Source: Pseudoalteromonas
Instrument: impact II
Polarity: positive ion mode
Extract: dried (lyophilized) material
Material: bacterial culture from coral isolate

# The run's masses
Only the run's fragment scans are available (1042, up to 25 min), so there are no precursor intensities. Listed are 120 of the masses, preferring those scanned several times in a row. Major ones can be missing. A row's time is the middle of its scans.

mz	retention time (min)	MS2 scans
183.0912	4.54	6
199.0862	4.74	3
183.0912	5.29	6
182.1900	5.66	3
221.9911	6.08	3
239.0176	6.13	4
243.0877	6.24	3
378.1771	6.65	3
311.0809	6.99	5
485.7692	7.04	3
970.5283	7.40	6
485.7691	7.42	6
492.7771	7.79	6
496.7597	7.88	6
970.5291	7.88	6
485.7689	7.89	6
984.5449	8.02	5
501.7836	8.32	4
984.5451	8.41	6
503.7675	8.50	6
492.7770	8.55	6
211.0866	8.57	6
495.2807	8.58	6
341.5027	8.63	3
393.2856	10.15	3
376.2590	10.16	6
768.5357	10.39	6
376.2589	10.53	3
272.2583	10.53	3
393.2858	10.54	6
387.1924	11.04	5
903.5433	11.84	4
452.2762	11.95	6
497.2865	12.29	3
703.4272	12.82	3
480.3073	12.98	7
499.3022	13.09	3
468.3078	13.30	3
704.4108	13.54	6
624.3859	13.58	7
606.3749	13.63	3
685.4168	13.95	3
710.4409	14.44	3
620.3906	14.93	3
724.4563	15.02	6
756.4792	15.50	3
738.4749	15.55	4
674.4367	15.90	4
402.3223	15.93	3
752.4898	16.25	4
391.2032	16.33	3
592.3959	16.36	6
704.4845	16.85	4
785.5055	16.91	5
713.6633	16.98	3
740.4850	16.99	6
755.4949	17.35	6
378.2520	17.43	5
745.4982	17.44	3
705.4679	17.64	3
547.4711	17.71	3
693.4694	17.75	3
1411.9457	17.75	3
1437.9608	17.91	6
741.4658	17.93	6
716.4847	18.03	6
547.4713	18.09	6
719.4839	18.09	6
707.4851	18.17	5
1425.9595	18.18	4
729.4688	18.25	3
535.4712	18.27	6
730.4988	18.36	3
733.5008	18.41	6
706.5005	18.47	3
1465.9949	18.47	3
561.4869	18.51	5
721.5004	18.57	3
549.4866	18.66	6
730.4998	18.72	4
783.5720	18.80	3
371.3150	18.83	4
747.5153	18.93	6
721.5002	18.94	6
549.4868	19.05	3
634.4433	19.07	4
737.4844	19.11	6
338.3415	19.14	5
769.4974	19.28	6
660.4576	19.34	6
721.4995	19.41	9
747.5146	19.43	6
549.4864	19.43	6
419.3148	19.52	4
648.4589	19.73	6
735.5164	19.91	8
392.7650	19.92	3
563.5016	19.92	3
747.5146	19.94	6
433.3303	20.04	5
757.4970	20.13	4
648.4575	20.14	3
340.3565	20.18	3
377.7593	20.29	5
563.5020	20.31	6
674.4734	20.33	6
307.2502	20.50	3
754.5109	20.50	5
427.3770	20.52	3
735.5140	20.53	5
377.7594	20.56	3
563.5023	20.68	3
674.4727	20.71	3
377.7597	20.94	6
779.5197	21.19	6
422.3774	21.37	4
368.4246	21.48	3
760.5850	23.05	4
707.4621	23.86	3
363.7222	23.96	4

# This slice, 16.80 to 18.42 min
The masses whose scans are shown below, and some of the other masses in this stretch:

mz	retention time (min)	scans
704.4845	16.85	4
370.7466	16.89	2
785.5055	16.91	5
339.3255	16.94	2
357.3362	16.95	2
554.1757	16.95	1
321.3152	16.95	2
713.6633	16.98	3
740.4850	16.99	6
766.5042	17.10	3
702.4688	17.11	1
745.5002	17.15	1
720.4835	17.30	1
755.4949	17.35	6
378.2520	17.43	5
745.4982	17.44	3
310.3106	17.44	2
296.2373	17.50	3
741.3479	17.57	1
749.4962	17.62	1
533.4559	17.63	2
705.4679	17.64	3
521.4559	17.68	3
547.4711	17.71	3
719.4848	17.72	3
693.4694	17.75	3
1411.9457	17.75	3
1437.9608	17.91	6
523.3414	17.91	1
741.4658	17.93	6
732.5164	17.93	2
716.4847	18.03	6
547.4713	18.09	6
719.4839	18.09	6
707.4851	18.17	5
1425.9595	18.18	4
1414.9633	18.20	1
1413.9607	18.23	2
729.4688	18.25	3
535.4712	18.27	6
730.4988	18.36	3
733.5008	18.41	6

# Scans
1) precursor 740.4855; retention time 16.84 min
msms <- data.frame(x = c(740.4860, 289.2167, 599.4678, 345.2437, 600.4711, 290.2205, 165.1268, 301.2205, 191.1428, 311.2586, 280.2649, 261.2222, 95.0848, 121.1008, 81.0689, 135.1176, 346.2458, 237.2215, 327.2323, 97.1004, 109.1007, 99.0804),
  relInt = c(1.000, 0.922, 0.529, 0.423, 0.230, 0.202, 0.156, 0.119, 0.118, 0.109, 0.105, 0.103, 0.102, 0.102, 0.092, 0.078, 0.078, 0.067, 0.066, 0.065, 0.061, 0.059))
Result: Ion formula probably C40H71NO9P+.
Assigned peaks: 81.0689 C6H9+; 95.0848 C7H11+; 97.1004 C7H13+; 99.0804 C6H11O+; 109.1007 C8H13+; 165.1268 C11H17O+; 191.1428 C13H19O+; 311.2586 C22H33N+•; 345.2437 C25H31N+•; 740.4860 C40H71NO9P+ (precursor)

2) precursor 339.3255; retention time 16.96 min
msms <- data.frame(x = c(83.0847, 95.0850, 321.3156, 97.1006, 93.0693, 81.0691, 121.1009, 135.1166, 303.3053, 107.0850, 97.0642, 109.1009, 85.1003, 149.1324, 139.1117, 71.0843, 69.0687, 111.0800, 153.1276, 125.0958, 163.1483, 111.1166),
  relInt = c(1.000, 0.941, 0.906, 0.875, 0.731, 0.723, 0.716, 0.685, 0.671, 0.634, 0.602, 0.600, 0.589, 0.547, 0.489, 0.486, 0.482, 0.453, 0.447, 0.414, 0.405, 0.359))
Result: Composition C22H43O2+; not identified further. Likely class: Fatty Acyls.
Assigned peaks: 69.0687 C5H9+; 71.0843 C5H11+; 81.0691 C6H9+; 83.0847 C6H11+; 85.1003 C6H13+; 93.0693 C7H9+; 95.0850 C7H11+; 97.0642 C6H9O+; 97.1006 C7H13+; 107.0850 C8H11+; 109.1009 C8H13+; 111.0800 C7H11O+; 111.1166 C8H15+; 125.0958 C8H13O+; 135.1166 C10H15+; 139.1117 C9H15O+; 149.1324 C11H17+; 153.1276 C10H17O+; 163.1483 C12H19+

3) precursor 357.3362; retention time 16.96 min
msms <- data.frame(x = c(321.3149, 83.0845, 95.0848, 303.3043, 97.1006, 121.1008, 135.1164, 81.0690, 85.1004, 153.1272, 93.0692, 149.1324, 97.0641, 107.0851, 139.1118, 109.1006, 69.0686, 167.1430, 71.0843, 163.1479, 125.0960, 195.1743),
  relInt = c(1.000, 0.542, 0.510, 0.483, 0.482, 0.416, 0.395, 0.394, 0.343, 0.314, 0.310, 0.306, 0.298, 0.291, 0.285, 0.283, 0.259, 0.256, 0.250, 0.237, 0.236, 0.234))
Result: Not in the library, but it fragments like 16-hydroxypalmitic acid (O=C(O)CCCCCCCCCCCCCCCO) offset by +84.0939 = +C6H12. So [M+H]+ of C22H44O3. Probably C6H12 more (longer chain); the site is not known. The formula is firmer than the structure.
Assigned peaks: 69.0686 C5H9+; 71.0843 C5H11+; 81.0690 C6H9+; 83.0845 C6H11+; 85.1004 C6H13+; 93.0692 C7H9+; 95.0848 C7H11+; 97.0641 C6H9O+; 97.1006 C7H13+; 107.0851 C8H11+; 109.1006 C8H13+; 125.0960 C8H13O+; 135.1164 C10H15+; 139.1118 C9H15O+; 149.1324 C11H17+; 153.1272 C10H17O+; 163.1479 C12H19+; 167.1430 C11H19O+; 195.1743 C13H23O+; 303.3043 C22H39+; 321.3149 C22H41O+

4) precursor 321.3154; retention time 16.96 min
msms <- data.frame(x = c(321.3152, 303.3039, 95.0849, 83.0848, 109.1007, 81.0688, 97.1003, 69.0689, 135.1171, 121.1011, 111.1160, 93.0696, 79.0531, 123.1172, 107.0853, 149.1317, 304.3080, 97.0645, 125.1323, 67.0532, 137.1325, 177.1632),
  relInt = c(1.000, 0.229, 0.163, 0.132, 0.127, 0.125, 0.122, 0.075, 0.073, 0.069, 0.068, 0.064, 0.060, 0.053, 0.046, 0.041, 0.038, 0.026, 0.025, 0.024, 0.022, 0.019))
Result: Elutes with scan 3, and together they fit one molecule, C22H44O3, as [M+H]+ there and [M+H-2H2O]+ here. That would make the ion C22H41O+.
Assigned peaks: 67.0532 C5H7+; 69.0689 C5H9+; 79.0531 C6H7+; 81.0688 C6H9+; 83.0848 C6H11+; 93.0696 C7H9+; 95.0849 C7H11+; 97.0645 C6H9O+; 97.1003 C7H13+; 107.0853 C8H11+; 109.1007 C8H13+; 111.1160 C8H15+; 123.1172 C9H15+; 125.1323 C9H17+; 135.1171 C10H15+; 137.1325 C10H17+; 149.1317 C11H17+; 177.1632 C13H21+; 303.3039 C22H39+; 321.3152 C22H41O+ (precursor)

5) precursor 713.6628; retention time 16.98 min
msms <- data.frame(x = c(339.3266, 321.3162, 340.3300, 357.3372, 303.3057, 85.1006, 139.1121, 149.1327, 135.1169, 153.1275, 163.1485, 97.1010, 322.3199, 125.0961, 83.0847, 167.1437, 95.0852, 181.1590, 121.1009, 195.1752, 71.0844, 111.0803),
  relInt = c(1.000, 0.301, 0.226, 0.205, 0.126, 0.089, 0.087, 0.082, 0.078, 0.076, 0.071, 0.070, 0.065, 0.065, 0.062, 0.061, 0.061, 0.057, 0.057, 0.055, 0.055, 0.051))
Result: Comes out with scan 3, and the two masses fit one molecule, C22H44O3, as [M+H]+ there and [2M+H]+ here. So this ion is probably C44H89O6+.

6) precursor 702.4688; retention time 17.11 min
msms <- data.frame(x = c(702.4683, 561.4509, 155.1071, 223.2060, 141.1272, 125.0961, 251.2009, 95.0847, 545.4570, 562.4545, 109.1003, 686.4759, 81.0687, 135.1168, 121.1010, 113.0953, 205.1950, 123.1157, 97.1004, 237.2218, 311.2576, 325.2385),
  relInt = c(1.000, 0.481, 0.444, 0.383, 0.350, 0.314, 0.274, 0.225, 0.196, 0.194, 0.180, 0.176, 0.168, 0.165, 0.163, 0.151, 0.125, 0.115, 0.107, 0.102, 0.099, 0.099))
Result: Likely the lipid PE 32:3;O (C37H68NO9P, [M+H]+).
Assigned peaks: 81.0687 C6H9+; 95.0847 C7H11+; 97.1004 C7H13+; 109.1003 C8H13+; 113.0953 C7H13O+; 123.1157 C9H15+; 125.0961 C8H13O+; 135.1168 C10H15+; 141.1272 C9H17O+; 205.1950 C15H25+; 311.2576 C19H35O3+; 325.2385 C22H31NO+•; 561.4509 C35H61O5+; 702.4683 C37H69NO9P+ (precursor)

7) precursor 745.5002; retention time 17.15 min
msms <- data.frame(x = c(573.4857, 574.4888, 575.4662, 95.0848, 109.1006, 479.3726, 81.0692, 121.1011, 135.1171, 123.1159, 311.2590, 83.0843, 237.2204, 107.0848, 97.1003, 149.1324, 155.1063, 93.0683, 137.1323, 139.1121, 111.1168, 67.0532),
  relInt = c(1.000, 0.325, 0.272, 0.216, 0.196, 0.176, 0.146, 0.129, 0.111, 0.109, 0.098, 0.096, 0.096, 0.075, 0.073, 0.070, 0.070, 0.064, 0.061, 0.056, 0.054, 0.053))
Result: Ion C40H74O10P+, likely [M+H]+ of C40H73O10P; structure open. Likely class: Glycerophospholipids.
Assigned peaks: 67.0532 C5H7+; 81.0692 C6H9+; 83.0843 C6H11+; 95.0848 C7H11+; 97.1003 C7H13+; 107.0848 C8H11+; 109.1006 C8H13+; 111.1168 C8H15+; 123.1159 C9H15+; 135.1171 C10H15+; 137.1323 C10H17+; 149.1324 C11H17+; 155.1063 C9H15O2+; 237.2204 C16H29O+; 479.3726 C29H51O5+; 573.4857 C37H65O4+; 575.4662 C36H63O5+

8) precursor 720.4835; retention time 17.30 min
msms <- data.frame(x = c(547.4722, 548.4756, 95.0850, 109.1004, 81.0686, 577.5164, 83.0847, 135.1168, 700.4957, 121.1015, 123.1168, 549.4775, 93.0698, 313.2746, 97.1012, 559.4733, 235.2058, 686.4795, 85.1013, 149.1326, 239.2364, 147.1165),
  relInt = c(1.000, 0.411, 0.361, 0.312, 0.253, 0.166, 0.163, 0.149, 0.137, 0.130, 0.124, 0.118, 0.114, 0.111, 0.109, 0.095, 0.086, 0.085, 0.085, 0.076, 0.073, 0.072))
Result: By mass alone: 149.1326 C11H17+, 147.1165 C11H15+, 135.1168 C10H15+, 123.1168 C9H15+, 109.1004 C8H13+, 97.1012 C7H13+, 95.0850 C7H11+, 93.0698 C7H9+, 85.1013 C6H13+, 83.0847 C6H11+.

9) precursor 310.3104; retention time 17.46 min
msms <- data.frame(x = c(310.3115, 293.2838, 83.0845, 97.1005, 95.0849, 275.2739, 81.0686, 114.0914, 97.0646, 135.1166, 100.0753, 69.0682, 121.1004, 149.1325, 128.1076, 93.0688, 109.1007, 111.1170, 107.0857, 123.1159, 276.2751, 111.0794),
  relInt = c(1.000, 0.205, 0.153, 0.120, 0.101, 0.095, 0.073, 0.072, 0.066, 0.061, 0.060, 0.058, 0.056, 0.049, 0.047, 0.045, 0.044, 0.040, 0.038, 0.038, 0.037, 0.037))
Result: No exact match. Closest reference: a known compound, NCCCCCCCCCCCCCCCC(=O)C1CCCCC1 ([M+H]+ 338.3417), shifted by -28.0313 (-C2H4). Ion C20H40NO+, neutral C20H39NO. Reads as C2H4 fewer (chain two carbons shorter). Treat the relationship as a lead only.
Assigned peaks: 81.0686 C6H9+; 83.0845 C6H11+; 93.0688 C7H9+; 95.0849 C7H11+; 97.0646 C6H9O+; 97.1005 C7H13+; 100.0753 C5H10NO+; 107.0857 C8H11+; 109.1007 C8H13+; 111.0794 C7H11O+; 111.1170 C8H15+; 114.0914 C6H12NO+; 123.1159 C9H15+; 135.1166 C10H15+; 149.1325 C11H17+; 293.2838 C20H37O+; 310.3115 C20H40NO+ (precursor)

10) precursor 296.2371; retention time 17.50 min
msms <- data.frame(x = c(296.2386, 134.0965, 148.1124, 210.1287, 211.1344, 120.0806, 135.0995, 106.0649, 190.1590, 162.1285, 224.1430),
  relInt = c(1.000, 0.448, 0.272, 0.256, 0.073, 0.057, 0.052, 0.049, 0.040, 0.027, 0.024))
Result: By mass alone: 134.0965 C9H12N+, 120.0806 C8H10N+, 106.0649 C7H8N+.

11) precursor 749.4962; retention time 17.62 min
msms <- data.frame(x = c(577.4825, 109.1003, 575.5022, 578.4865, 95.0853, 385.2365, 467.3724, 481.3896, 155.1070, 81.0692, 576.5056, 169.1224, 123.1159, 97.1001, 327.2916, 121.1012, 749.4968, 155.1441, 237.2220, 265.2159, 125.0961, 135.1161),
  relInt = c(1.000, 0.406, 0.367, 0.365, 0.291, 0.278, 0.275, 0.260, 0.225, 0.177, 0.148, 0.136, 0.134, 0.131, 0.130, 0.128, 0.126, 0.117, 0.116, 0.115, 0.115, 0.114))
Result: By mass alone: 169.1224 C10H17O2+, 135.1161 C10H15+, 125.0961 C8H13O+, 123.1159 C9H15+, 109.1003 C8H13+, 97.1001 C7H13+, 95.0853 C7H11+, 81.0692 C6H9+.

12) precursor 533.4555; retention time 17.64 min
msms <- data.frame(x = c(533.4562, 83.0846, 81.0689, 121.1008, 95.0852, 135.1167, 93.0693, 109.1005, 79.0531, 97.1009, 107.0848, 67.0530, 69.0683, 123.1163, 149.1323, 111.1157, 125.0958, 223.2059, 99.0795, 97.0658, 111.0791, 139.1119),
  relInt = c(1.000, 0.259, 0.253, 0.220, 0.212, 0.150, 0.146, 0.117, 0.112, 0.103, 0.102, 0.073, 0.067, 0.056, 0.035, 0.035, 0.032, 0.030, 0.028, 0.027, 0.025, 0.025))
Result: Ion formula probably C34H61O4+.
Assigned peaks: 67.0530 C5H7+; 79.0531 C6H7+; 81.0689 C6H9+; 83.0846 C6H11+; 93.0693 C7H9+; 95.0852 C7H11+; 97.1009 C7H13+; 99.0795 C6H11O+; 107.0848 C8H11+; 109.1005 C8H13+; 111.0791 C7H11O+; 111.1157 C8H15+; 123.1163 C9H15+; 125.0958 C8H13O+; 135.1167 C10H15+; 139.1119 C9H15O+; 149.1323 C11H17+; 533.4562 C34H61O4+ (precursor)

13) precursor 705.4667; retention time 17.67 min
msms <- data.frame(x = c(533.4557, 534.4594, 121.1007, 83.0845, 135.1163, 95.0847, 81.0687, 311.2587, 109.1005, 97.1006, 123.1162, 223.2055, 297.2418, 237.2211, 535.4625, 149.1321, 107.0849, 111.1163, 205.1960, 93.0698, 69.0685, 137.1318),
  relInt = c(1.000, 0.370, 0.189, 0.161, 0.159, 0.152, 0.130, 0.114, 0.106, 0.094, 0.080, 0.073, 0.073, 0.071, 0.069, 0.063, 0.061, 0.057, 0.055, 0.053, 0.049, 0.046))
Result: Ion C37H70O10P+, likely [M+H]+ of C37H69O10P; structure open. Likely class: Glycerophospholipids.
Assigned peaks: 81.0687 C6H9+; 83.0845 C6H11+; 93.0698 C7H9+; 95.0847 C7H11+; 97.1006 C7H13+; 107.0849 C8H11+; 109.1005 C8H13+; 111.1163 C8H15+; 123.1162 C9H15+; 135.1163 C10H15+; 137.1318 C10H17+; 149.1321 C11H17+; 223.2055 C15H27O+; 237.2211 C16H29O+; 297.2418 C18H33O3+; 533.4557 C34H61O4+

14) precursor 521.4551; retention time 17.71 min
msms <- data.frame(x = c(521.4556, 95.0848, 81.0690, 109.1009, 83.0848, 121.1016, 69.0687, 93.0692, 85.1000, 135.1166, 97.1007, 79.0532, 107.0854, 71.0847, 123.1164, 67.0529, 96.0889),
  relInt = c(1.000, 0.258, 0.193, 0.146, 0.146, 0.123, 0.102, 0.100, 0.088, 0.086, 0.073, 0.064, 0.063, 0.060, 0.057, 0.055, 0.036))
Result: Composition C33H61O4+; not identified further. Likely class: Glycerolipids.
Assigned peaks: 69.0687 C5H9+; 71.0847 C5H11+; 79.0532 C6H7+; 81.0690 C6H9+; 83.0848 C6H11+; 85.1000 C6H13+; 93.0692 C7H9+; 95.0848 C7H11+; 97.1007 C7H13+; 107.0854 C8H11+; 109.1009 C8H13+; 123.1164 C9H15+; 135.1166 C10H15+; 521.4556 C33H61O4+ (precursor)

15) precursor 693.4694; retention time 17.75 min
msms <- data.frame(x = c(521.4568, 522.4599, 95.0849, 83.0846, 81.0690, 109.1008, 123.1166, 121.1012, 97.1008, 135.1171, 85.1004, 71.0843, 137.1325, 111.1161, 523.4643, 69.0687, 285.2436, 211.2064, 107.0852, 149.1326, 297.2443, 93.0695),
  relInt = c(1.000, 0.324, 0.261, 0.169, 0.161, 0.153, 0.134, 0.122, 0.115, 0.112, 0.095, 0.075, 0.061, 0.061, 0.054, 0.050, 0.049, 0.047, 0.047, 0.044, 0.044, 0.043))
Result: Ion C36H70O10P+, likely [M+H]+ of C36H69O10P; structure open. Likely class: Glycerophospholipids.
Assigned peaks: 69.0687 C5H9+; 71.0843 C5H11+; 81.0690 C6H9+; 83.0846 C6H11+; 85.1004 C6H13+; 93.0695 C7H9+; 95.0849 C7H11+; 97.1008 C7H13+; 107.0852 C8H11+; 109.1008 C8H13+; 111.1161 C8H15+; 123.1166 C9H15+; 135.1171 C10H15+; 137.1325 C10H17+; 149.1326 C11H17+; 521.4568 C33H61O4+

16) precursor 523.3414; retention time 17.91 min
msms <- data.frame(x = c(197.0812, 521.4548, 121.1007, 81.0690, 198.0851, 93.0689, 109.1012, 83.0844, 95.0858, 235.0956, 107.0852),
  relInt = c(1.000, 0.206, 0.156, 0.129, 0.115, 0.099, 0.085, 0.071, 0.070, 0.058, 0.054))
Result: By mass alone: 109.1012 C8H13+, 107.0852 C8H11+, 95.0858 C7H11+, 93.0689 C7H9+, 83.0844 C6H11+, 81.0690 C6H9+.

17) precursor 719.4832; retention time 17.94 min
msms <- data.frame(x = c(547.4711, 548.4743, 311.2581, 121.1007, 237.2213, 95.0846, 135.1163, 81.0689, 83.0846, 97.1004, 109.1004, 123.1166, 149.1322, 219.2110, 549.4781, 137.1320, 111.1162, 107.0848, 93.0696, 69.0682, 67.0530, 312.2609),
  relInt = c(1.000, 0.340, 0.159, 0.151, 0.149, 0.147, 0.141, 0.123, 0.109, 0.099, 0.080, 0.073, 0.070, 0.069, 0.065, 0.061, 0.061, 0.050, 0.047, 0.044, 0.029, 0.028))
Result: Ion C38H72O10P+, likely [M+H]+ of C38H71O10P; structure open. Likely class: Glycerophospholipids.
Assigned peaks: 81.0689 C6H9+; 83.0846 C6H11+; 93.0696 C7H9+; 95.0846 C7H11+; 97.1004 C7H13+; 107.0848 C8H11+; 109.1004 C8H13+; 111.1162 C8H15+; 123.1166 C9H15+; 135.1163 C10H15+; 137.1320 C10H17+; 149.1322 C11H17+; 237.2213 C16H29O+; 311.2581 C19H35O3+; 547.4711 C35H63O4+

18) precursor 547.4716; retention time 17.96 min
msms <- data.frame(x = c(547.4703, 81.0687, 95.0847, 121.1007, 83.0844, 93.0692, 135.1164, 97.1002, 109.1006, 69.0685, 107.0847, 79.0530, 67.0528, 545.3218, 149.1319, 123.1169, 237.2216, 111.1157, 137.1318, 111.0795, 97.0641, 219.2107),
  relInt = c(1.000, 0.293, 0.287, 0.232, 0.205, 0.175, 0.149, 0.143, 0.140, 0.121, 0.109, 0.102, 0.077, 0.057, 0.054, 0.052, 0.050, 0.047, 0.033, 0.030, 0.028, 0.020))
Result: Ion C35H63O4+, likely [M+H-H2O]+ of C35H64O5; structure open. Likely class: Glycerolipids.
Assigned peaks: 79.0530 C6H7+; 81.0687 C6H9+; 83.0844 C6H11+; 93.0692 C7H9+; 95.0847 C7H11+; 97.0641 C6H9O+; 97.1002 C7H13+; 107.0847 C8H11+; 109.1006 C8H13+; 111.0795 C7H11O+; 111.1157 C8H15+; 123.1169 C9H15+; 135.1164 C10H15+; 137.1318 C10H17+; 149.1319 C11H17+; 219.2107 C16H27+; 547.4703 C35H63O4+ (precursor)

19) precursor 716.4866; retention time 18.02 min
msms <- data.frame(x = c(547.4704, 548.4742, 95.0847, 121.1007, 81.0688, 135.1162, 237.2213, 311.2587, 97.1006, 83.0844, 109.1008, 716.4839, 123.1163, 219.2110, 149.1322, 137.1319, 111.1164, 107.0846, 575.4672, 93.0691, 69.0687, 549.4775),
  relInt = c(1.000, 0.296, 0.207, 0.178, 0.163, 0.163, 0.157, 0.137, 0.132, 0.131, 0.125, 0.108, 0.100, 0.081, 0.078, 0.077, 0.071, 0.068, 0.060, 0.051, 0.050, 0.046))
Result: By mass alone: 149.1322 C11H17+, 137.1319 C10H17+, 135.1162 C10H15+, 123.1163 C9H15+, 111.1164 C8H15+, 109.1008 C8H13+, 107.0846 C8H11+, 97.1006 C7H13+, 95.0847 C7H11+, 93.0691 C7H9+, 83.0844 C6H11+, 81.0688 C6H9+, 69.0687 C5H9+. Tentative formulas, best first: C37H70N3O8S+ 0.11.

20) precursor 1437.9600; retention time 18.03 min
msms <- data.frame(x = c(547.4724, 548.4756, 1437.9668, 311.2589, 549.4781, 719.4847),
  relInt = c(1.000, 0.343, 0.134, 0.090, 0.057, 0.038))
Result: Composition C76H143O20P2+; not identified further. Another ion of the same compound would help confirm this. Some main peaks are unassigned, so the spectrum may be mixed.

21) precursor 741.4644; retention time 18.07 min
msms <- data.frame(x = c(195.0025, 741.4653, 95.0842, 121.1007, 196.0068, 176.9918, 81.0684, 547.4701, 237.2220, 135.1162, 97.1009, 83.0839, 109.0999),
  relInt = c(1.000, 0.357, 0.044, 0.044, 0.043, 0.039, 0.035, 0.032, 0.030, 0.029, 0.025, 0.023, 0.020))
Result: Ion C38H71NaO10P+, likely [M+Na]+ of C38H71O10P; structure open. Likely class: Glycerophospholipids.
Assigned peaks: 95.0842 C7H11+; 195.0025 C3H9NaO6P+; 741.4653 C38H71NaO10P+ (precursor)

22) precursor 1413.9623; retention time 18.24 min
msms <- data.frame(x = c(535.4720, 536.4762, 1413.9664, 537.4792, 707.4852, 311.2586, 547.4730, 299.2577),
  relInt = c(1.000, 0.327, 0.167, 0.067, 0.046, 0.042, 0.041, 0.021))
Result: Composition C74H143O20P2+; not identified further. Another ion of the same compound would help confirm this. Some main peaks are unassigned, so the spectrum may be mixed.

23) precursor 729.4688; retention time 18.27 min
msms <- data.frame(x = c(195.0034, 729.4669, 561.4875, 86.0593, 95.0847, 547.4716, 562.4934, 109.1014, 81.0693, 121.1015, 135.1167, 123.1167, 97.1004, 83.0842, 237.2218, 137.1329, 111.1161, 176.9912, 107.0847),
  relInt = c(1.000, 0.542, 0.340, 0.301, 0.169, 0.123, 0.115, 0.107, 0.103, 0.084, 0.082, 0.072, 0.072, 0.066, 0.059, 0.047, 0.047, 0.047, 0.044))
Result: Ion C37H71NaO10P+, likely [M+Na]+ of C37H71O10P; structure open. Likely class: Glycerophospholipids. A better scan would help confirm this.
Assigned peaks: 81.0693 C6H9+; 83.0842 C6H11+; 95.0847 C7H11+; 97.1004 C7H13+; 107.0847 C8H11+; 109.1014 C8H13+; 111.1161 C8H15+; 123.1167 C9H15+; 135.1167 C10H15+; 176.9912 C3H7NaO5P+; 547.4716 C35H63O4+; 561.4875 C36H65O4+; 729.4669 C37H71NaO10P+ (precursor)

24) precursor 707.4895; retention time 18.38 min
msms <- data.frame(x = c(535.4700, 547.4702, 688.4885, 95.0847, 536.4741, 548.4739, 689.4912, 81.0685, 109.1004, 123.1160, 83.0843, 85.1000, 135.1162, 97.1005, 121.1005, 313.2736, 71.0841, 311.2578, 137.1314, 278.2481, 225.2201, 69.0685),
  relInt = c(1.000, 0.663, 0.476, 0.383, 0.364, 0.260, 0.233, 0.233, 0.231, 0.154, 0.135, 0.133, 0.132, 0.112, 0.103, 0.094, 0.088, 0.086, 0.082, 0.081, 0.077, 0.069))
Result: Comes out with scan 23, and the two masses fit one molecule, C37H71O10P, as [M+Na]+ there and [M+H]+ here. Without that clue: By mass alone: 137.1314 C10H17+, 135.1162 C10H15+, 123.1160 C9H15+, 109.1004 C8H13+, 97.1005 C7H13+, 95.0847 C7H11+, 85.1000 C6H13+, 83.0843 C6H11+.

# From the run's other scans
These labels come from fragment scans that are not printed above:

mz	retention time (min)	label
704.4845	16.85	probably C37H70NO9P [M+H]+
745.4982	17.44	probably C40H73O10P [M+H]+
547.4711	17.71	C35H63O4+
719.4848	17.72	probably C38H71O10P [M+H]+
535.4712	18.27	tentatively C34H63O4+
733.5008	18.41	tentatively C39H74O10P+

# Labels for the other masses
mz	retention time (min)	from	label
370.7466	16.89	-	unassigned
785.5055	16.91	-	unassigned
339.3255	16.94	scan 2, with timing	probably [M+H-H2O]+ of the molecule that gives 357.3362 (C22H44O3)
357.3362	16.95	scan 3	probably C22H44O3 [M+H]+
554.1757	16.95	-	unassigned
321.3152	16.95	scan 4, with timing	probably [M+H-2H2O]+ of the molecule that gives 357.3362 (C22H44O3)
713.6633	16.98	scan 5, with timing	probably [2M+H]+ of the molecule that gives 357.3362 (C22H44O3)
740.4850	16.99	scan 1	tentatively C40H71NO9P+
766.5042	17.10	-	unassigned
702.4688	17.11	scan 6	likely PE 32:3;O, C37H68NO9P [M+H]+
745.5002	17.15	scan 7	probably C40H73O10P [M+H]+
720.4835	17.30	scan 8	unassigned
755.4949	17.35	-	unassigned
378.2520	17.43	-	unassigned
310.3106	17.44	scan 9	probably C20H39NO [M+H]+
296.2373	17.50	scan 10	unassigned
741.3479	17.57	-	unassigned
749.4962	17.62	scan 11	unassigned
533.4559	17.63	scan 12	tentatively C34H61O4+
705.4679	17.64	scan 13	probably C37H69O10P [M+H]+
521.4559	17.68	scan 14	C33H61O4+
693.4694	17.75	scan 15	probably C36H69O10P [M+H]+
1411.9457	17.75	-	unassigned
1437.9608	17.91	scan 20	probably C76H143O20P2+ (the spectrum may be mixed)
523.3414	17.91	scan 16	unassigned
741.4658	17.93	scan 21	probably C38H71O10P [M+Na]+
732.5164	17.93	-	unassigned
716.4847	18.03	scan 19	unassigned
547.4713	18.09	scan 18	probably C35H64O5 [M+H-H2O]+
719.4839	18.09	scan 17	probably C38H71O10P [M+H]+
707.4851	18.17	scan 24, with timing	probably [M+H]+ of the molecule that gives 729.4688 (C37H71O10P)
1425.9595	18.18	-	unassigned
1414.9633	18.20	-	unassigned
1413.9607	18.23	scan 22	probably C74H143O20P2+ (the spectrum may be mixed)
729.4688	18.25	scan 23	probably C37H71O10P [M+Na]+
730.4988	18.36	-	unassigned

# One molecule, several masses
- At 16.95 min, 4 masses probably come from one molecule, C22H44O3: 357.3362 [M+H]+, 339.3255 [M+H-H2O]+, 321.3152 [M+H-2H2O]+ and 713.6633 [2M+H]+.
- At 18.25 min, 2 masses probably come from one molecule, C37H71O10P: 729.4688 [M+Na]+ and 707.4851 [M+H]+.